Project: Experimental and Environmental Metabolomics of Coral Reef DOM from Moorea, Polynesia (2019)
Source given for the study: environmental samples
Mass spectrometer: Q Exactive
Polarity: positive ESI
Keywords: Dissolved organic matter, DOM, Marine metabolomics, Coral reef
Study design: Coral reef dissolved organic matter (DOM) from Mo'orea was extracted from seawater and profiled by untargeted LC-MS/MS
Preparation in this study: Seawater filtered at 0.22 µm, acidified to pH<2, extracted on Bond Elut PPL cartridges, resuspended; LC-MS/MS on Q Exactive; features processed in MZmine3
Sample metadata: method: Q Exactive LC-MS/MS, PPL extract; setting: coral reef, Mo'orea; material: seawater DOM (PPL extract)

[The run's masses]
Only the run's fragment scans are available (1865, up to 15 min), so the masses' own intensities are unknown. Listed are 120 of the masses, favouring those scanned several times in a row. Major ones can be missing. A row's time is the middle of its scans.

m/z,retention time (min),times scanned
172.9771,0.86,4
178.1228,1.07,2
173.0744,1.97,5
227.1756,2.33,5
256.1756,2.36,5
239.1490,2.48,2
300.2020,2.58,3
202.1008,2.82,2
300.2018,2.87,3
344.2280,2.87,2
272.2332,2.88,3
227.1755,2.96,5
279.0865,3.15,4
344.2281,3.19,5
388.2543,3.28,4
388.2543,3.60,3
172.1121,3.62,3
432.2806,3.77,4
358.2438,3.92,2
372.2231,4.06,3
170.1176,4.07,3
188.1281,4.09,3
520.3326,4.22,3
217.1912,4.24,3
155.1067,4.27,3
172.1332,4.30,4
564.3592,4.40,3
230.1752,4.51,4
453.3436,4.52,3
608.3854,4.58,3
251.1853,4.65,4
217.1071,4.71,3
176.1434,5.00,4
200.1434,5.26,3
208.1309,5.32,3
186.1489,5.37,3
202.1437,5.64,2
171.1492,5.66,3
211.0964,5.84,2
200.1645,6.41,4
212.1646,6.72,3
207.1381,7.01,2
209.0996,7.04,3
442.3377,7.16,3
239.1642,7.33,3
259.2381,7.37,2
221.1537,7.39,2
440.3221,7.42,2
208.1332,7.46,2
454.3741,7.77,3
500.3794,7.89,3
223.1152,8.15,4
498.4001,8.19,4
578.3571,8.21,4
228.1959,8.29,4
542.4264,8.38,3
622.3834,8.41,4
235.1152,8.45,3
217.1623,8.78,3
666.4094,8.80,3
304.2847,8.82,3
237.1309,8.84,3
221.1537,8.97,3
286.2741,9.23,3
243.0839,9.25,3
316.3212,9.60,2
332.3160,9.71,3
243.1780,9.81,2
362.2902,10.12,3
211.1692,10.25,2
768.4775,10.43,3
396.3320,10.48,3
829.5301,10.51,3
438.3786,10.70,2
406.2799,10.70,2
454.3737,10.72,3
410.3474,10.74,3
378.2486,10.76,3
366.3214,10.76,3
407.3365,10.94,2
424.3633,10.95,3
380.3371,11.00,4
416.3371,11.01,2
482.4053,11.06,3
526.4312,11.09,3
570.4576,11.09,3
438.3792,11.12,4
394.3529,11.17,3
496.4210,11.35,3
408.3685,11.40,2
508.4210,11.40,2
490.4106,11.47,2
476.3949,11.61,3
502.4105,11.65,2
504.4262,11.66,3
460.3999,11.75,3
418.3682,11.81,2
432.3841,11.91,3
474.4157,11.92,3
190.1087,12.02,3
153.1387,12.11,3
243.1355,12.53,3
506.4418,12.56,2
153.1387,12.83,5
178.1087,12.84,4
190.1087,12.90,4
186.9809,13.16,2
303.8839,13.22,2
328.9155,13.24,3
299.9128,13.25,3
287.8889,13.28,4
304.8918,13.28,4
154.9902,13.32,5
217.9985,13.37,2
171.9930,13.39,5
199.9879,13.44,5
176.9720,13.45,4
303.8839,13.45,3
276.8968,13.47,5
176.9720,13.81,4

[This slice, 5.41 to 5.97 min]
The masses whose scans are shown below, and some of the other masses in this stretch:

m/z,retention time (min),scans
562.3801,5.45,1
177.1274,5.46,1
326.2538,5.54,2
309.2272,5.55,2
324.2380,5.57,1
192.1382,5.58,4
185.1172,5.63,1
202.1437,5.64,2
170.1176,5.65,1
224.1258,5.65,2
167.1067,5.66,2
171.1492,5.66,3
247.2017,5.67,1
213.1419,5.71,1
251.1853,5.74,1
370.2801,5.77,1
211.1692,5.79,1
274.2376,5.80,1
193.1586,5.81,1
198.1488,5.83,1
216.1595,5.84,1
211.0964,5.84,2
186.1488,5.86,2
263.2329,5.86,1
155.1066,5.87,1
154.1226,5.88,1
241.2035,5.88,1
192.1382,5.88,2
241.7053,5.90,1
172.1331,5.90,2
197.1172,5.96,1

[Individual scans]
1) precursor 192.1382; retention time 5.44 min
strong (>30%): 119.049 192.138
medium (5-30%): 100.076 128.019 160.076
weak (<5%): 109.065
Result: Ion formula C12H18NO+; adduct and structure open. Likely class: Benzene and substituted derivatives.
Annotated peaks: 192.138: C12H18NO+ (precursor); 119.049: C8H7O+ loss of C4H11N; 100.076: C5H10NO+ loss of C7H8

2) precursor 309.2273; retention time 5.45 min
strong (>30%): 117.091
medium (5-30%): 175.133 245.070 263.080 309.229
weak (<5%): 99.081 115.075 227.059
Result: Likely formula C15H32O6 ([M+H]+, ion C15H33O6+). Likely class: Organooxygen compounds.
Annotated peaks: 309.229: C15H33O6+ (precursor); 175.133: C9H19O3+; 117.091: C6H13O2+
Structure candidates for C15H32O6 [M+H]+, most likely first: PPG (5), CC(O)COC(C)COC(C)COC(C)COC(C)CO 0.20; OCCCOCCCOCCCOCCCOCCCO 0.10; CC(O)COCC(C)OC(C)COCC(C)OC(C)CO 0.08; CC(O)COC(C)COCC(C)OCC(C)OCC(C)O 0.05; CC(O)COCC(C)OCC(C)OCC(C)OCC(C)O (in silico) 0.03; not listed 0.54

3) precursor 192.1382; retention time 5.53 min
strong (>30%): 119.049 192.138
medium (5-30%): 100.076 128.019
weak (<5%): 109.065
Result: Ion formula C12H18NO+; adduct and structure open. Likely class: Benzene and substituted derivatives.
Annotated peaks: 192.138: C12H18NO+ (precursor); 119.049: C8H7O+ loss of C4H11N; 100.076: C5H10NO+ loss of C7H8

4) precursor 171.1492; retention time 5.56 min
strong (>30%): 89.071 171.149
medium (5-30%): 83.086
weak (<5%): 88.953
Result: Likely formula C9H18N2O ([M+H]+, ion C9H19N2O+).
Annotated peaks: 171.149: C9H19N2O+ (precursor); 89.071: C3H9N2O+ loss of C6H10; 83.086: C6H11+ loss of C3H8N2O
Structure candidates for C9H18N2O [M+H]+, most likely first: 2-amino-N-cyclohexylpropanamide, CC(N)C(=O)NC1CCCCC1 0.08; 2-(methylamino)-N-(1-methylcyclopentyl)acetamide, CNCC(=O)NC1(C)CCCC1 0.04; 1-Cyclohexyl-3-ethylurea, CCNC(=O)NC1CCCCC1 0.04; not listed 0.84

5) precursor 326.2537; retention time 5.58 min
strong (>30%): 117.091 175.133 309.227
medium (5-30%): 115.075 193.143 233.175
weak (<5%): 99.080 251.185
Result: Comes out with scan 2, and the two masses fit one molecule, C15H32O6, as [M+H]+ there and [M+NH4]+ here. [M+NH4]+ of C15H32O6; a weak lead is PPG (5), CC(O)COC(C)COC(C)COC(C)COC(C)CO or something close to it. Likely class: Organooxygen compounds.
Annotated peaks: 309.227: C15H33O6+ loss of NH3; 233.175: C12H25O4+; 193.143: C9H21O4+; 175.133: C9H19O3+; 117.091: C6H13O2+; 115.075: C6H11O2+
Structure candidates for C15H32O6 [M+NH4]+, most likely first: PPG (5), CC(O)COC(C)COC(C)COC(C)COC(C)CO 0.33; OCCCOCCCOCCCOCCCOCCCO 0.22; CC(O)COCC(C)OCC(C)OCC(C)OCC(C)O (in silico) 0.06; CC(O)COC(C)COCC(C)OCC(C)OCC(C)O 0.04; CC(O)COCC(C)OC(C)COCC(C)OC(C)CO 0.03; not listed 0.32

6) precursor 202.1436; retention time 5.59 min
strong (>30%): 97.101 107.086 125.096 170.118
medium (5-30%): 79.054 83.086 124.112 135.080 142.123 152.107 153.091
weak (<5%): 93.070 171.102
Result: Ion formula C10H20NO3+; adduct and structure open. Likely class: Fatty Acyls.
Annotated peaks: 170.118: C9H16NO2+ loss of CH4O; 153.091: C9H13O2+; 152.107: C9H14NO+; 142.123: C8H16NO+ loss of C2H4O2; 135.080: C9H11O+; 125.096: C8H13O+ loss of C2H7NO2; 124.112: C8H14N+ loss of C2H6O3; 107.086: C8H11+; 97.101: C7H13+; 93.070: C7H9+; 83.086: C6H11+; 79.054: C6H7+

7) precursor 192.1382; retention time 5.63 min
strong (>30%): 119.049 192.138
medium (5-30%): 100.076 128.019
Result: Ion formula C12H18NO+; adduct and structure open.
Annotated peaks: 192.138: C12H18NO+ (precursor); 119.049: C8H7O+ loss of C4H11N; 100.076: C5H10NO+ loss of C7H8

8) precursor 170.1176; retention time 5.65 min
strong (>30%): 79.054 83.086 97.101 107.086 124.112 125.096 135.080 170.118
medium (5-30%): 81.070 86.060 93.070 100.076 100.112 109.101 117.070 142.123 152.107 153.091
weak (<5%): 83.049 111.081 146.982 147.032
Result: Ion formula C9H16NO2+; adduct and structure open. May be an in-source fragment.
Annotated peaks: 170.118: C9H16NO2+ (precursor); 153.091: C9H13O2+ loss of NH3; 152.107: C9H14NO+ loss of H2O; 142.123: C8H16NO+ loss of CO; 135.080: C9H11O+ loss of H2O + NH3; 125.096: C8H13O+ loss of CH3NO; 124.112: C8H14N+ loss of CH2O2; 117.070: C9H9+ loss of 2 H2O + NH3; 111.081: C7H11O+ loss of C2H5NO; 109.101: C8H13+ loss of CH3NO2; 107.086: C8H11+ loss of CH5NO2; 100.112: C6H14N+ loss of C3H2O2; 100.076: C5H10NO+ loss of C4H6O; 97.101: C7H13+ loss of C2H3NO2; 93.070: C7H9+ loss of C2H7NO2; 86.060: C4H8NO+ loss of C5H8O; 83.086: C6H11+ loss of C3H5NO2; 81.070: C6H9+ loss of C3H7NO2; 79.054: C6H7+ loss of C3H9NO2

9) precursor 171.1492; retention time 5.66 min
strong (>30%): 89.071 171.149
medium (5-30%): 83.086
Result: Likely formula C9H18N2O ([M+H]+, ion C9H19N2O+).
Annotated peaks: 171.149: C9H19N2O+ (precursor); 89.071: C3H9N2O+ loss of C6H10; 83.086: C6H11+ loss of C3H8N2O
Structure candidates for C9H18N2O [M+H]+, most likely first: 2-amino-N-cyclohexylpropanamide, CC(N)C(=O)NC1CCCCC1 0.08; 2-(methylamino)-N-(1-methylcyclopentyl)acetamide, CNCC(=O)NC1(C)CCCC1 0.04; 1-Cyclohexyl-3-ethylurea, CCNC(=O)NC1CCCCC1 0.04; not listed 0.84

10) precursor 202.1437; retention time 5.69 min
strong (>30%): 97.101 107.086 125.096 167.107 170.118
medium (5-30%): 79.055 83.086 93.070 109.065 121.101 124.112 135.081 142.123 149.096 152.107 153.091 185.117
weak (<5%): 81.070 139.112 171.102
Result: Ion formula C10H20NO3+; adduct and structure open. Likely class: Fatty Acyls.
Annotated peaks: 185.117: C10H17O3+ loss of NH3; 170.118: C9H16NO2+ loss of CH4O; 167.107: C10H15O2+ loss of H2O + NH3; 153.091: C9H13O2+; 152.107: C9H14NO+; 149.096: C10H13O+ loss of 2 H2O + NH3; 142.123: C8H16NO+ loss of C2H4O2; 139.112: C9H15O+ loss of CH5NO2; 135.081: C9H11O+; 125.096: C8H13O+ loss of C2H7NO2; 124.112: C8H14N+ loss of C2H6O3; 121.101: C9H13+; 109.065: C7H9O+; 107.086: C8H11+; 97.101: C7H13+; 93.070: C7H9+; 83.086: C6H11+; 79.055: C6H7+

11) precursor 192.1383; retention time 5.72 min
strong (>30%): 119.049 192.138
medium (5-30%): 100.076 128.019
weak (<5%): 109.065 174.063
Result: Ion formula C12H18NO+; adduct and structure open. Likely class: Benzene and substituted derivatives.
Annotated peaks: 192.138: C12H18NO+ (precursor); 119.049: C8H7O+ loss of C4H11N; 100.076: C5H10NO+ loss of C7H8

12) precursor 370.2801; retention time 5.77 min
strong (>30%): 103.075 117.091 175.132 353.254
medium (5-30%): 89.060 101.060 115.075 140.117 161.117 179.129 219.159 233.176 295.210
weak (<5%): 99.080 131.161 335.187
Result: Likely formula C17H36O7 ([M+NH4]+, ion C17H40NO7+). Likely class: Organooxygen compounds.
Annotated peaks: 353.254: C17H37O7+ loss of NH3; 179.129: C8H19O4+; 175.132: C9H19O3+; 161.117: C8H17O3+; 117.091: C6H13O2+; 115.075: C6H11O2+; 103.075: C5H11O2+; 101.060: C5H9O2+; 99.080: C6H11O+; 89.060: C4H9O2+
Structure candidates for C17H36O7 [M+NH4]+, most likely first: CC(O)COC(C)COC(C)COC(C)COC(C)COCCO (in silico) 0.07; OCCCOCCCOCCCOCCCOCCOCCCO (in silico) 0.03; not listed 0.90

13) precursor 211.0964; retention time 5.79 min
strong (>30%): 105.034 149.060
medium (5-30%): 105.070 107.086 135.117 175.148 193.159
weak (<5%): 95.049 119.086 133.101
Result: Likely formula C11H14O4 ([M+H]+, ion C11H15O4+). Likely class: Benzene and substituted derivatives.
Annotated peaks: 149.060: C9H9O2+ loss of C2H6O2; 133.101: C10H13+ loss of CH2O4; 107.086: C8H11+; 105.070: C8H9+; 105.034: C7H5O+; 95.049: C6H7O+
Structure candidates for C11H14O4 [M+H]+, most likely first: 2-(2-Hydroxyethoxy)ethyl benzoate, O=C(OCCOCCO)c1ccccc1 0.37; not listed 0.63

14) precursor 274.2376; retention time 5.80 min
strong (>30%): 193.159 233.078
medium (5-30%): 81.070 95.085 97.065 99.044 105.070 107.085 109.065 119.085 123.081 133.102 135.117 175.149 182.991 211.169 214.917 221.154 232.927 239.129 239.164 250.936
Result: No formula scored well. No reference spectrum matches.

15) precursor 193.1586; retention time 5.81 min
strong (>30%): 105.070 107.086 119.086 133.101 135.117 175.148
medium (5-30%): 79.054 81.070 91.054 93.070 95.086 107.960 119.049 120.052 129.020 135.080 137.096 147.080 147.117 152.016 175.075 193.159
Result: Ion formula C13H21O+; adduct and structure open.
Annotated peaks: 193.159: C13H21O+ (precursor); 175.148: C13H19+ loss of H2O; 147.117: C11H15+ loss of C2H6O; 137.096: C9H13O+ loss of C4H8; 135.117: C10H15+ loss of C3H6O; 135.080: C9H11O+ loss of C4H10; 133.101: C10H13+ loss of C3H8O; 119.086: C9H11+ loss of C4H10O; 107.086: C8H11+ loss of C5H10O; 105.070: C8H9+ loss of C5H12O; 95.086: C7H11+ loss of C6H10O; 93.070: C7H9+; 91.054: C7H7+; 81.070: C6H9+; 79.054: C6H7+

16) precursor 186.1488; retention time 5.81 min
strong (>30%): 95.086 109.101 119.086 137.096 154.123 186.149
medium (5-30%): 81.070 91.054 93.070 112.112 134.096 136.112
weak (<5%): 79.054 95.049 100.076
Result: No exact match. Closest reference: gabapentin, NCC1(CC(=O)O)CCCCC1 ([M+H]+ 172.1332), shifted by +14.0157 (+CH2). 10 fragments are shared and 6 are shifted. Formula C10H19NO2, [M+H]+. The formula is firmer than the structure.
Annotated peaks: 186.149: C10H20NO2+ (precursor); 154.123: C9H16NO+ loss of CH4O; 137.096: C9H13O+; 136.112: C9H14N+; 119.086: C9H11+; 112.112: C7H14N+ loss of C3H6O2; 109.101: C8H13+ loss of C2H7NO2; 95.086: C7H11+ loss of C3H9NO2; 93.070: C7H9+; 91.054: C7H7+; 81.070: C6H9+; 79.054: C6H7+

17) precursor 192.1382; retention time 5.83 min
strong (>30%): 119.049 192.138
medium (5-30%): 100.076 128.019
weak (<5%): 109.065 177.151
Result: Ion formula C12H18NO+; adduct and structure open. Likely class: Benzene and substituted derivatives.
Annotated peaks: 192.138: C12H18NO+ (precursor); 119.049: C8H7O+ loss of C4H11N; 100.076: C5H10NO+ loss of C7H8

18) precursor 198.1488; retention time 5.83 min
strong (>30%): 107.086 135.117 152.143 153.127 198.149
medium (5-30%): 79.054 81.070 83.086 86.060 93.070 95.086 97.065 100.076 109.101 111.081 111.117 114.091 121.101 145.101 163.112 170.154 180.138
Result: Ion formula C11H20NO2+; adduct and structure open.
Annotated peaks: 198.149: C11H20NO2+ (precursor); 180.138: C11H18NO+ loss of H2O; 170.154: C10H20NO+ loss of CO; 163.112: C11H15O+ loss of H2O + NH3; 153.127: C10H17O+ loss of CH3NO; 152.143: C10H18N+ loss of CH2O2; 145.101: C11H13+ loss of 2 H2O + NH3; 135.117: C10H15+ loss of CH5NO2; 121.101: C9H13+ loss of C2H7NO2; 114.091: C6H12NO+ loss of C5H8O; 111.117: C8H15+ loss of C3H5NO2; 111.081: C7H11O+ loss of C4H9NO; 109.101: C8H13+ loss of C3H7NO2; 107.086: C8H11+ loss of C3H9NO2; 100.076: C5H10NO+ loss of C6H10O; 97.065: C6H9O+; 95.086: C7H11+; 93.070: C7H9+; 86.060: C4H8NO+; 83.086: C6H11+; 81.070: C6H9+; 79.054: C6H7+

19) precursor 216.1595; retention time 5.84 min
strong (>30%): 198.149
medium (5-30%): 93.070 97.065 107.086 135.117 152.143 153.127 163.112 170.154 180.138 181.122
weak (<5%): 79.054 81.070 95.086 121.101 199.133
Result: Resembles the [M+H]+ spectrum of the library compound (CCCC(C)CC(CN)CC(=O)O, m/z 188.1645); the precursor differs by +CO. 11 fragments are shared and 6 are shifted. That gives C11H21NO3 ([M+H]+). The scaffold is a hypothesis.
Annotated peaks: 199.133: C11H19O3+ loss of NH3; 198.149: C11H20NO2+ loss of H2O; 181.122: C11H17O2+ loss of H2O + NH3; 180.138: C11H18NO+ loss of 2 H2O; 170.154: C10H20NO+ loss of CH2O2; 163.112: C11H15O+ loss of 2 H2O + NH3; 153.127: C10H17O+ loss of CH5NO2; 152.143: C10H18N+ loss of CH2O2 + H2O; 135.117: C10H15+; 107.086: C8H11+; 97.065: C6H9O+; 95.086: C7H11+; 93.070: C7H9+; 81.070: C6H9+; 79.054: C6H7+

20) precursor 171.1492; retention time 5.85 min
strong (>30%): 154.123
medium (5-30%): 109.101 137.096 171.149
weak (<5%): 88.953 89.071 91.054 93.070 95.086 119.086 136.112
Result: Likely formula C9H18N2O ([M+H]+, ion C9H19N2O+).
Annotated peaks: 171.149: C9H19N2O+ (precursor); 154.123: C9H16NO+ loss of NH3; 109.101: C8H13+ loss of CH6N2O
Structure candidates for C9H18N2O [M+H]+, most likely first: 2-[1-(aminomethyl)cyclohexyl]acetamide, NCC1(CC(N)=O)CCCCC1 0.18; 7-(3-aminopropyl)azepan-2-one, NCCCC1CCCCC(=O)N1 0.03; not listed 0.79

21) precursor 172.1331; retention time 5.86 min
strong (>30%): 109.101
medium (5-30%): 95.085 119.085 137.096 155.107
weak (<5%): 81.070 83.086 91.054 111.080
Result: Likely formula C9H14O2 ([M+NH4]+, ion C9H18NO2+).
Annotated peaks: 155.107: C9H15O2+ loss of NH3; 137.096: C9H13O+ loss of H2O + NH3; 119.085: C9H11+ loss of 2 H2O + NH3; 111.080: C7H11O+ loss of C2H7NO; 109.101: C8H13+ loss of CH5NO2; 95.085: C7H11+ loss of C2H7NO2; 83.086: C6H11+ loss of C3H7NO2; 81.070: C6H9+ loss of C3H9NO2

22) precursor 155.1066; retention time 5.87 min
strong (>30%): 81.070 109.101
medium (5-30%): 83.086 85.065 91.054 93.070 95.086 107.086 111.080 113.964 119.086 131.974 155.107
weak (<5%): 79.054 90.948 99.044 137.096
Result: Elutes with scan 21, and together they fit one molecule, C9H14O2, as [M+NH4]+ there and [M+H]+ here. That would make the ion C9H15O2+.
Annotated peaks: 155.107: C9H15O2+ (precursor); 119.086: C9H11+ loss of 2 H2O; 111.080: C7H11O+ loss of C2H4O; 109.101: C8H13+ loss of CH2O2; 107.086: C8H11+ loss of CH4O2; 99.044: C5H7O2+ loss of C4H8; 95.086: C7H11+ loss of C2H4O2; 93.070: C7H9+ loss of C2H6O2; 91.054: C7H7+; 85.065: C5H9O+ loss of C4H6O; 83.086: C6H11+ loss of C3H4O2; 81.070: C6H9+ loss of C3H6O2; 79.054: C6H7+ loss of C3H8O2

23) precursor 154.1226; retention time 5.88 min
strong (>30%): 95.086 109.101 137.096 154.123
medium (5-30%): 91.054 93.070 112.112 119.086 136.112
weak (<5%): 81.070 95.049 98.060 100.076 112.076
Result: Ion formula C9H16NO+; adduct and structure open.
Annotated peaks: 154.123: C9H16NO+ (precursor); 137.096: C9H13O+ loss of NH3; 136.112: C9H14N+ loss of H2O; 119.086: C9H11+ loss of H2O + NH3; 112.112: C7H14N+ loss of C2H2O; 112.076: C6H10NO+ loss of C3H6; 109.101: C8H13+ loss of CH3NO; 98.060: C5H8NO+ loss of C4H8; 95.086: C7H11+ loss of C2H5NO; 95.049: C6H7O+ loss of C3H9N; 93.070: C7H9+ loss of C2H7NO; 91.054: C7H7+; 81.070: C6H9+ loss of C3H7NO

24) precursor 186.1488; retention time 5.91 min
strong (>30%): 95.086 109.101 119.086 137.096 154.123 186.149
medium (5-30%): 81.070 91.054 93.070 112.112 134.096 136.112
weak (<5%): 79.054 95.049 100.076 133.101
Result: Ion formula C10H20NO2+; adduct and structure open.
Annotated peaks: 186.149: C10H20NO2+ (precursor); 154.123: C9H16NO+ loss of CH4O; 137.096: C9H13O+; 136.112: C9H14N+; 134.096: C9H12N+; 119.086: C9H11+; 112.112: C7H14N+ loss of C3H6O2; 109.101: C8H13+ loss of C2H7NO2; 100.076: C5H10NO+ loss of C5H10O; 95.086: C7H11+ loss of C3H9NO2; 93.070: C7H9+; 91.054: C7H7+; 81.070: C6H9+

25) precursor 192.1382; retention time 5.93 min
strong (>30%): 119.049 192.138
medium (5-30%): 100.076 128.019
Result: Ion formula C12H18NO+; adduct and structure open.
Annotated peaks: 192.138: C12H18NO+ (precursor); 119.049: C8H7O+ loss of C4H11N; 100.076: C5H10NO+ loss of C7H8

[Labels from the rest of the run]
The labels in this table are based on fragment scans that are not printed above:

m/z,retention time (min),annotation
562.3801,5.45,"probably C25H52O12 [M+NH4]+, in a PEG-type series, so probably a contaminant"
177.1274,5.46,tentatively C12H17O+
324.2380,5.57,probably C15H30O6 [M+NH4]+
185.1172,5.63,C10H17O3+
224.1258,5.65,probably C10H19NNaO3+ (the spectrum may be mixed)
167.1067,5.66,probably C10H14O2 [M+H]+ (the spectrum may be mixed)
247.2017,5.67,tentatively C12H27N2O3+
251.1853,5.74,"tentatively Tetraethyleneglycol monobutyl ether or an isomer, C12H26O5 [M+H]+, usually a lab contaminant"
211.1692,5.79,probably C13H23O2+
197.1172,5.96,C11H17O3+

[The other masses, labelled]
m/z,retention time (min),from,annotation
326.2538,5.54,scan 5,"tentatively PPG (5) or an isomer, C15H32O6 [M+NH4]+, usually a lab contaminant"
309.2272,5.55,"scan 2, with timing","probably [M+H]+ of the molecule that gives 326.2538 (tentatively PPG (5) or an isomer), usually a lab contaminant"
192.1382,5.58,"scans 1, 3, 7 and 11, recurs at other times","C12H18NO+ (perhaps background, or a peak's tail)"
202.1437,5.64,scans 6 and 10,C10H20NO3+
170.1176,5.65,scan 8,C9H16NO2+
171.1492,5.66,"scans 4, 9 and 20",probably C9H18N2O [M+H]+
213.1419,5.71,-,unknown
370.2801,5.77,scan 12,probably C17H36O7 [M+NH4]+
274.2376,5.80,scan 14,unknown
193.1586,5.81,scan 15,C13H21O+
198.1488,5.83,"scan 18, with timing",probably [M+H-H2O]+ of the molecule that gives 216.1595 (C11H21NO3)
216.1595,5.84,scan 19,probably C11H21NO3 [M+H]+
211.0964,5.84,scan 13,probably C11H14O4 [M+H]+
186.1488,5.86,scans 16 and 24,probably C10H19NO2 [M+H]+
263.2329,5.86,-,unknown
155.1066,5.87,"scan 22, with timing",probably [M+H]+ of the molecule that gives 172.1331 (C9H14O2)
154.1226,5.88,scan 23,C9H16NO+
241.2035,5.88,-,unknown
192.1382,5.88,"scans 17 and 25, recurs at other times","C12H18NO+ (perhaps background, or a peak's tail)"
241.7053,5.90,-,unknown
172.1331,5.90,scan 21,probably C9H14O2 [M+NH4]+

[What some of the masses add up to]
- At 5.54 min, 2 masses probably come from one molecule, tentatively PPG (5) or an isomer (C15H32O6), usually a lab contaminant: 326.2538 [M+NH4]+ and 309.2272 [M+H]+.
- At 5.84 min, 2 masses probably come from one molecule, C11H21NO3: 216.1595 [M+H]+ and 198.1488 [M+H-H2O]+.
- At 5.90 min, 2 masses probably come from one molecule, C9H14O2: 172.1331 [M+NH4]+ and 155.1066 [M+H]+.